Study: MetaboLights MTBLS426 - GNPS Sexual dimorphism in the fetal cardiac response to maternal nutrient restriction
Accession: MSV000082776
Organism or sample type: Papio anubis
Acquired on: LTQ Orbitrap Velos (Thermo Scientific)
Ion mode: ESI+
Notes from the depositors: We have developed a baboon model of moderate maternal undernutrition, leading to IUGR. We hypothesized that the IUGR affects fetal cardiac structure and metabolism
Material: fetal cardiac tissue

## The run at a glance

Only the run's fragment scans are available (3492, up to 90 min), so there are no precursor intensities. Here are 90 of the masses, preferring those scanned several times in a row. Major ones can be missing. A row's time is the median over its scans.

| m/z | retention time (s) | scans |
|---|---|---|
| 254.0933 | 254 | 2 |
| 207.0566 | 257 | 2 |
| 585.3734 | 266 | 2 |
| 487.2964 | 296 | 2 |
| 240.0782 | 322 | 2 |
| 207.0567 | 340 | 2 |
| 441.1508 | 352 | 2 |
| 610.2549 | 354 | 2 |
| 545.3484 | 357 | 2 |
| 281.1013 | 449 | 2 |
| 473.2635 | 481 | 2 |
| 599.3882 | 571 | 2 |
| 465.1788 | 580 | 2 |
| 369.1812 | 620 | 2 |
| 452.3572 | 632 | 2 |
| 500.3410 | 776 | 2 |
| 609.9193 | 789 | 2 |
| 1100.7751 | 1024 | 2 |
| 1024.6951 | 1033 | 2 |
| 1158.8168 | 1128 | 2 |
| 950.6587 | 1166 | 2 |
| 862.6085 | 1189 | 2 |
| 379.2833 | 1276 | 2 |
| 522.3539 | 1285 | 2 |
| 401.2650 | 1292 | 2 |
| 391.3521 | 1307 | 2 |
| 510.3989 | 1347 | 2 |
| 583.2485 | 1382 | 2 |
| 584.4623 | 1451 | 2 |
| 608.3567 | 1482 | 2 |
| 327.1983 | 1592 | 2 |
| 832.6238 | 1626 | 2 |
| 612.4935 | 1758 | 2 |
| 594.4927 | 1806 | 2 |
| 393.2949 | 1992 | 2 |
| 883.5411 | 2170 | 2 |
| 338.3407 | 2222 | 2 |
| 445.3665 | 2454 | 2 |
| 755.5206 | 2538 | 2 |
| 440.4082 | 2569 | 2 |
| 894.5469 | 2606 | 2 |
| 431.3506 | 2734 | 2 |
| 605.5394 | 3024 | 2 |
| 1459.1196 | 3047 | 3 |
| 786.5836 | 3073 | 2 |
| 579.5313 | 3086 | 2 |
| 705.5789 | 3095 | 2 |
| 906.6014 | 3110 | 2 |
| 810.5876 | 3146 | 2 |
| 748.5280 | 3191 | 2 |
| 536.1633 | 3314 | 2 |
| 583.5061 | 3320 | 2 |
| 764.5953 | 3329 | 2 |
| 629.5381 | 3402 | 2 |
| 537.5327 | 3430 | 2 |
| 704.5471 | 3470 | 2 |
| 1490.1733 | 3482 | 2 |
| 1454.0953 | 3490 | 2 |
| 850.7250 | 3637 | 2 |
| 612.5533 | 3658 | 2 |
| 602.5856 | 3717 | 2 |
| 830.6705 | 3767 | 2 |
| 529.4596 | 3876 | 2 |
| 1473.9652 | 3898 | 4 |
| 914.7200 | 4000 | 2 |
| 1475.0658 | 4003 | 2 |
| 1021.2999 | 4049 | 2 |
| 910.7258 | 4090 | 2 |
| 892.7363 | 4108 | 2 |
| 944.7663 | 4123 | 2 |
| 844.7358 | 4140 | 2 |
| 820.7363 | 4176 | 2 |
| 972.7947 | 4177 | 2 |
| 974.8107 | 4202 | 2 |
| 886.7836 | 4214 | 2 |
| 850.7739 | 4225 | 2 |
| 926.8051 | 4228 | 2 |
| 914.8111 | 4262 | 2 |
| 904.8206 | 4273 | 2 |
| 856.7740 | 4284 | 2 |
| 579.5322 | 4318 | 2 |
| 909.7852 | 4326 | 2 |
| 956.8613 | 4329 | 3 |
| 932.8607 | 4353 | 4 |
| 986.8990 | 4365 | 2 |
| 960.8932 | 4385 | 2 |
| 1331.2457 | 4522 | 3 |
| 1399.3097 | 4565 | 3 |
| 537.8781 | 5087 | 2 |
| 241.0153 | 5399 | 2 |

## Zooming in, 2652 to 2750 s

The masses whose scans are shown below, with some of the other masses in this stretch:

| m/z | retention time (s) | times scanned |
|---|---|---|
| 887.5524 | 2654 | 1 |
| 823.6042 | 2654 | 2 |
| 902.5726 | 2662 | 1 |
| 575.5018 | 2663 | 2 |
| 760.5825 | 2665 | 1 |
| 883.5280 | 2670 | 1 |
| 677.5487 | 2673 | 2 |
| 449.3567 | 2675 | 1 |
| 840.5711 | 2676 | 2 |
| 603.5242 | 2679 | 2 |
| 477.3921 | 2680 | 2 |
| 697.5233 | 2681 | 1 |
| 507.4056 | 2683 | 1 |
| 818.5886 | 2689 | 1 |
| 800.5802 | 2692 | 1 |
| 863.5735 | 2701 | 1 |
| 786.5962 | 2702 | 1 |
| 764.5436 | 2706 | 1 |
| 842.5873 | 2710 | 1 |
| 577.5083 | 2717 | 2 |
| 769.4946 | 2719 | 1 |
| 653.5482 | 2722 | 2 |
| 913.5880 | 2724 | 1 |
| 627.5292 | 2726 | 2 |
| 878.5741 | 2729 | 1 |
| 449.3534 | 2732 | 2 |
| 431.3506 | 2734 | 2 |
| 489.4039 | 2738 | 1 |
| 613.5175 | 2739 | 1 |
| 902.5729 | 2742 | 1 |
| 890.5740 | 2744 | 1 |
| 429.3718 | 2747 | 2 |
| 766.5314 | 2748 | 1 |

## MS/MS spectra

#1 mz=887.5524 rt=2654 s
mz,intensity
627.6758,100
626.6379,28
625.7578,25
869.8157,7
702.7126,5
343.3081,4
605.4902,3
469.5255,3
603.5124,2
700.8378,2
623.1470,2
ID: Best ion formula, uncertain: C47H82O13P+. The selected precursor is its M+2 isotope peak.

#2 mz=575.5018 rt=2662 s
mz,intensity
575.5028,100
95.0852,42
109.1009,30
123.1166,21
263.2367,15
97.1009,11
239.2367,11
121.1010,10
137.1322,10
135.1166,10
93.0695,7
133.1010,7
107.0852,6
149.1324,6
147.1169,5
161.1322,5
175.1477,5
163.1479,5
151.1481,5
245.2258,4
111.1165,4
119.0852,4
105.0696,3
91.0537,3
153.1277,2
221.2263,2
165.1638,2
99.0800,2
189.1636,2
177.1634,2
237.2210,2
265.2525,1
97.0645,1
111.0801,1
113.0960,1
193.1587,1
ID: Ion C37H67O4+, likely [M+H-H2O]+ of C37H68O5; structure open. Class: Glycerolipids.
Peaks:
91.0537 C7H7+
93.0695 C7H9+
95.0852 C7H11+
97.1009 C7H13+
99.0800 C6H11O+
105.0696 C8H9+
107.0852 C8H11+
109.1009 C8H13+
111.1165 C8H15+
119.0852 C9H11+
121.1010 C9H13+
123.1166 C9H15+
133.1010 C10H13+
135.1166 C10H15+
137.1322 C10H17+
147.1169 C11H15+
149.1324 C11H17+
151.1481 C11H19+
153.1277 C10H17O+
161.1322 C12H17+
163.1479 C12H19+
165.1638 C12H21+
175.1477 C13H19+
177.1634 C13H21+
189.1636 C14H21+
221.2263 C16H29+
239.2367 C16H31O+
245.2258 C18H29+
263.2367 C18H31O+
575.5028 C37H67O4+ precursor

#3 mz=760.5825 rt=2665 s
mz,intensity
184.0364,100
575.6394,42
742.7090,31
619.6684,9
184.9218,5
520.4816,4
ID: The ion is C42H83NO8P+. Class: Glycerophospholipids.
Peaks:
184.0364 C4H11NO5P+

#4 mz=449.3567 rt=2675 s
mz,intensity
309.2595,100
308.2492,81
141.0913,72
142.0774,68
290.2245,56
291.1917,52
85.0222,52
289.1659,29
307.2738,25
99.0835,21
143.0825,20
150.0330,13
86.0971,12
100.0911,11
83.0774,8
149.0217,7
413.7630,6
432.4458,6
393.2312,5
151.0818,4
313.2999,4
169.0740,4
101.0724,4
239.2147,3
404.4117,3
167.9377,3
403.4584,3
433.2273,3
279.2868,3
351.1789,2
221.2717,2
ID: Low-mass fragments fit 141.0913 C8H13O2+, 86.0971 C5H12N+. No confident formula. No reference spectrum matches.

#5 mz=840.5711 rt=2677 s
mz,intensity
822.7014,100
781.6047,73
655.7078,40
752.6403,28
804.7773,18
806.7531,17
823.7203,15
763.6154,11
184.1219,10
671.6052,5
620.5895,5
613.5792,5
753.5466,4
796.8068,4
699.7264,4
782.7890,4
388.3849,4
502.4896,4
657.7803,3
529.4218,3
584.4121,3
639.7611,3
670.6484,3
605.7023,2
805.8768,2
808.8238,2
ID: Best ion formula, uncertain: C46H83NO10P+. Much of the strong signal is not assigned to this ion.

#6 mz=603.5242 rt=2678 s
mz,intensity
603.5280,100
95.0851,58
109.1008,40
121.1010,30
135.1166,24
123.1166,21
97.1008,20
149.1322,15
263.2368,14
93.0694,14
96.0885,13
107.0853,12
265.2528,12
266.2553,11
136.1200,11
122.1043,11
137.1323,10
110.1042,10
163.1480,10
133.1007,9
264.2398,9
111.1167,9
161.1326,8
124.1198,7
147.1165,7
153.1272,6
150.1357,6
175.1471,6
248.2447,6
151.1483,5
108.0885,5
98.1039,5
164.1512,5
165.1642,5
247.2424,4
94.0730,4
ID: Low-mass fragments fit 165.1642 C12H21+, 163.1480 C12H19+, 161.1326 C12H17+, 151.1483 C11H19+, 149.1322 C11H17+, 147.1165 C11H15+, 137.1323 C10H17+, 135.1166 C10H15+, 133.1007 C10H13+, 123.1166 C9H15+, 121.1010 C9H13+, 111.1167 C8H15+, 109.1008 C8H13+, 107.0853 C8H11+, 97.1008 C7H13+, 95.0851 C7H11+, 93.0694 C7H9+. Formula candidates: C39H72O2P+, score 0.80. If right, neutral C39H71O2P, [M+H]+. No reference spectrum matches.

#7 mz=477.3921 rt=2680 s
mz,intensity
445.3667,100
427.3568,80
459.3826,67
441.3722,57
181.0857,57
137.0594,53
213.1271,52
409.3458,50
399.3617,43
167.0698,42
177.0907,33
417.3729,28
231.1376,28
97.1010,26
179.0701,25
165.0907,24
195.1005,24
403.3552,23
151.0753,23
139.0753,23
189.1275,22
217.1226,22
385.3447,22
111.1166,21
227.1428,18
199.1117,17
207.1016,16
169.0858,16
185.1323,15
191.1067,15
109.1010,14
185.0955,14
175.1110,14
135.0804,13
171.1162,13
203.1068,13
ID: The ion is C30H53O4+.
Peaks:
97.1010 C7H13+
109.1010 C8H13+
111.1166 C8H15+
135.0804 C9H11O+
137.0594 C8H9O2+
139.0753 C8H11O2+
151.0753 C9H11O2+
165.0907 C10H13O2+
167.0698 C9H11O3+
169.0858 C9H13O3+
171.1162 C13H15+
175.1110 C12H15O+
177.0907 C11H13O2+
179.0701 C10H11O3+
181.0857 C10H13O3+
185.0955 C13H13O+
185.1323 C14H17+
189.1275 C13H17O+
191.1067 C12H15O2+
195.1005 C11H15O3+
199.1117 C14H15O+
203.1068 C13H15O2+
207.1016 C12H15O3+
213.1271 C15H17O+
217.1226 C14H17O2+
227.1428 C16H19O+
231.1376 C15H19O2+
385.3447 C27H45O+
399.3617 C28H47O+
403.3552 C27H47O2+
409.3458 C29H45O+
417.3729 C28H49O2+
427.3568 C29H47O2+
441.3722 C30H49O2+
445.3667 C29H49O3+
459.3826 C30H51O3+

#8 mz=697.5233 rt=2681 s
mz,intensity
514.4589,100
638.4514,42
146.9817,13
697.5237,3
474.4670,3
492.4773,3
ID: Lipid SM 32:1;O2 (C37H75N2O6P, [M+Na]+); chains and positions are not fixed.
Peaks:
146.9817 C2H5NaO4P+
638.4514 C34H66NNaO6P+
697.5237 C37H75N2NaO6P+ precursor

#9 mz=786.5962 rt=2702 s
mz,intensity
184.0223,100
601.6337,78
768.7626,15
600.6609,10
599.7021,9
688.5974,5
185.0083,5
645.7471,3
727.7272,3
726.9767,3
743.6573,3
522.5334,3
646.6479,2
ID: Best ion formula, uncertain: C44H85NO8P+. A better scan would help confirm this.

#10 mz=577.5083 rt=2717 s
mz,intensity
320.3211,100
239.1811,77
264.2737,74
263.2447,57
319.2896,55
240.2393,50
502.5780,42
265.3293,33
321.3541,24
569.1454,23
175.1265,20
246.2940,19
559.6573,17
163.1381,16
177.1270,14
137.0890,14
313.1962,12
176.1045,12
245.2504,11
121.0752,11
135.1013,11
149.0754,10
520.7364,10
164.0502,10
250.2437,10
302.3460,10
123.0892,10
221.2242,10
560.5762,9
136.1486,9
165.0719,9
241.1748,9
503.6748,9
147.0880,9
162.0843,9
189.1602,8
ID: Low-mass fragments fit 135.1013 C6H15O3+, 121.0752 C7H9N2+. No confident formula. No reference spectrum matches.

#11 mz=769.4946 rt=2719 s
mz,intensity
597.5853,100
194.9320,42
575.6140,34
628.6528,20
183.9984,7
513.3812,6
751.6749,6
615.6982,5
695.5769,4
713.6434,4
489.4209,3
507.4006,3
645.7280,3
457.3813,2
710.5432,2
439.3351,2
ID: Best ion formula, uncertain: C40H75NaO10P+. A better scan would help confirm this. Much of the strong signal is not assigned to this ion.

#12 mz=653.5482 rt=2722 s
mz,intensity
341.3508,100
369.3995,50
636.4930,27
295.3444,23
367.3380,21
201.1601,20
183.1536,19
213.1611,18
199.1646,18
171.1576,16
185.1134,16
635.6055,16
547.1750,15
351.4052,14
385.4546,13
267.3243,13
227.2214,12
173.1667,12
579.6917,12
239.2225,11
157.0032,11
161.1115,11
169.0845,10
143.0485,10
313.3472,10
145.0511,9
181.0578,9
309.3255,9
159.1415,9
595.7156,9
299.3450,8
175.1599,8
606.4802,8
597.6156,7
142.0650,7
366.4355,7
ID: The ion is C43H73O4+. A better scan would help confirm this. Much of the strong signal is not assigned to this ion.

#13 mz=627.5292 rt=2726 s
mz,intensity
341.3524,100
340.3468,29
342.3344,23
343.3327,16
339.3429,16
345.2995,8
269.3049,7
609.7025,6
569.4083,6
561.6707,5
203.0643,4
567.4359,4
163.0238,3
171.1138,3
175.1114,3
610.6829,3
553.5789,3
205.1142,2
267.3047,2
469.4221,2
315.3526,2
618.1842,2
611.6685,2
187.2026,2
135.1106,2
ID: Best ion formula, uncertain: C41H71O4+. A better scan would help confirm this. Much of the strong signal is not assigned to this ion.

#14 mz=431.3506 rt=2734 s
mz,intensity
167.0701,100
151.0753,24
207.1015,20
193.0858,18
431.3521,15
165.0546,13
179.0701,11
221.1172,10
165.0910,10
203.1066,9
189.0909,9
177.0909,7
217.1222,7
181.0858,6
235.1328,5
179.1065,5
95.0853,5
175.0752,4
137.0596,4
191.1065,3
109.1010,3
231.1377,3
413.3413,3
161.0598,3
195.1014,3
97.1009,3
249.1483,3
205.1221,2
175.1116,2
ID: The ion is C28H47O3+.
Peaks:
95.0853 C7H11+
151.0753 C9H11O2+
165.0546 C9H9O3+
165.0910 C10H13O2+
167.0701 C9H11O3+
177.0909 C11H13O2+
179.0701 C10H11O3+
179.1065 C11H15O2+
181.0858 C10H13O3+
189.0909 C12H13O2+
193.0858 C11H13O3+
203.1066 C13H15O2+
207.1015 C12H15O3+
217.1222 C14H17O2+
221.1172 C13H17O3+
235.1328 C14H19O3+
431.3521 C28H47O3+ precursor

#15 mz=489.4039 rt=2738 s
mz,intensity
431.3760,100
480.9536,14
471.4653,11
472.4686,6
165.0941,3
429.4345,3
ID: Formula candidates: C30H53N2O3+, score 0.13. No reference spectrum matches.

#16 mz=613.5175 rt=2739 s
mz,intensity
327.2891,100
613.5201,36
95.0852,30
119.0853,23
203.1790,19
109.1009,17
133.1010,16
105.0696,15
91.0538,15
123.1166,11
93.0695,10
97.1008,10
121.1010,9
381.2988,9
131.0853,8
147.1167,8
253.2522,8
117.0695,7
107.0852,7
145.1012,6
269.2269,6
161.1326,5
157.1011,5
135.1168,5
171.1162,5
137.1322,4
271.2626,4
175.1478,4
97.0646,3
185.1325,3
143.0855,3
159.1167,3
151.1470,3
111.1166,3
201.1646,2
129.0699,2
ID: Best ion formula, uncertain: C40H69O4+.
Peaks:
91.0538 C7H7+
93.0695 C7H9+
95.0852 C7H11+
97.1008 C7H13+
105.0696 C8H9+
107.0852 C8H11+
109.1009 C8H13+
117.0695 C9H9+
119.0853 C9H11+
121.1010 C9H13+
123.1166 C9H15+
131.0853 C10H11+
133.1010 C10H13+
135.1168 C10H15+
145.1012 C11H13+
147.1167 C11H15+
157.1011 C12H13+
161.1326 C12H17+
171.1162 C13H15+
203.1790 C15H23+
253.2522 C17H33O+
269.2269 C20H29+
327.2891 C20H39O3+
381.2988 C23H41O4+
613.5201 C40H69O4+ precursor

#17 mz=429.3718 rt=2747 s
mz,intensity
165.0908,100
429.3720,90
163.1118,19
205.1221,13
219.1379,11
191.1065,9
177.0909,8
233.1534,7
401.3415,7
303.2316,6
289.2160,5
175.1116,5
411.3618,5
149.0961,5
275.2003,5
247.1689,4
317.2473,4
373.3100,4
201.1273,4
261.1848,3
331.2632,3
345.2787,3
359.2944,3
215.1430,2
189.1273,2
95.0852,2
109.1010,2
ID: The ion is C29H49O2+. Class: Prenol lipids.
Peaks:
149.0961 C10H13O+
163.1118 C11H15O+
165.0908 C10H13O2+
175.1116 C12H15O+
177.0909 C11H13O2+
191.1065 C12H15O2+
205.1221 C13H17O2+
219.1379 C14H19O2+
233.1534 C15H21O2+
247.1689 C16H23O2+
275.2003 C18H27O2+
289.2160 C19H29O2+
303.2316 C20H31O2+
317.2473 C21H33O2+
401.3415 C27H45O2+
411.3618 C29H47O+
429.3720 C29H49O2+ precursor

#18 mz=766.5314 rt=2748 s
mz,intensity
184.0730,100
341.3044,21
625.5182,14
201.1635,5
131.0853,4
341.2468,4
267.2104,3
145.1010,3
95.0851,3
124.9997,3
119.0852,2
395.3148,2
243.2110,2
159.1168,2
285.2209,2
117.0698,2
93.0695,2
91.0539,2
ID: The ion is C43H77NO8P+. Class: Glycerophospholipids.
Peaks:
131.0853 C10H11+
184.0730 C5H15NO4P+
201.1635 C15H21+
341.3044 C21H41O3+
625.5182 C41H69O4+

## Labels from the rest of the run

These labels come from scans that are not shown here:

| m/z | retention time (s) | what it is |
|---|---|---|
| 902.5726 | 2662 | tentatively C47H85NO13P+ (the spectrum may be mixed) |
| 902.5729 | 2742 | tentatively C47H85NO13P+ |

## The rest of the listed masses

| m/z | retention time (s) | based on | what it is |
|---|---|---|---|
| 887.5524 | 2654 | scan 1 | perhaps an isotope peak of C47H82O13P+ |
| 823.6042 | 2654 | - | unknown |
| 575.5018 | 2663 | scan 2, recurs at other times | probably C37H68O5 [M+H-H2O]+ (perhaps background, or a peak's tail) |
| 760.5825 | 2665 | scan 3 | C42H83NO8P+ |
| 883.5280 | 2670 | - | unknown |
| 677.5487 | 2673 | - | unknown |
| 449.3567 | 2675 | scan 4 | unknown |
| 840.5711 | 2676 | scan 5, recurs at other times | tentatively C46H83NO10P+ (the spectrum may be mixed) (perhaps background, or a peak's tail) |
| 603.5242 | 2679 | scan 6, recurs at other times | unknown (perhaps background, or a peak's tail) |
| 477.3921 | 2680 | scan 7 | C30H53O4+ |
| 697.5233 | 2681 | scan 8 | SM 32:1;O2, C37H75N2O6P [M+Na]+ |
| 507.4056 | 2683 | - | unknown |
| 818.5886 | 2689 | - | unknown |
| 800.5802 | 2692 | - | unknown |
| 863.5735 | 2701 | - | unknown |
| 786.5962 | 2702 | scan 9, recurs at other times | tentatively C44H85NO8P+ (perhaps background, or a peak's tail) |
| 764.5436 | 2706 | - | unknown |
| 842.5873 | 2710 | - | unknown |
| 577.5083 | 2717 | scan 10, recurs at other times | unknown (perhaps background, or a peak's tail) |
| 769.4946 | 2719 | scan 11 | tentatively C40H75NaO10P+ (the spectrum may be mixed) |
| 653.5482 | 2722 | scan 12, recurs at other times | probably C43H73O4+ (the spectrum may be mixed) (perhaps background, or a peak's tail) |
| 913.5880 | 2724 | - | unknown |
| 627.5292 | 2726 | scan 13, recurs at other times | tentatively C41H71O4+ (the spectrum may be mixed) (perhaps background, or a peak's tail) |
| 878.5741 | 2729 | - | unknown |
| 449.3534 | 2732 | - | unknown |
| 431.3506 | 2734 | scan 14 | C28H47O3+ |
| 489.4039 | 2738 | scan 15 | unknown |
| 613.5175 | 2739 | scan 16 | tentatively C40H69O4+ |
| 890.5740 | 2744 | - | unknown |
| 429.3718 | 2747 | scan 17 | C29H49O2+ |
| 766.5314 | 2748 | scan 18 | C43H77NO8P+ |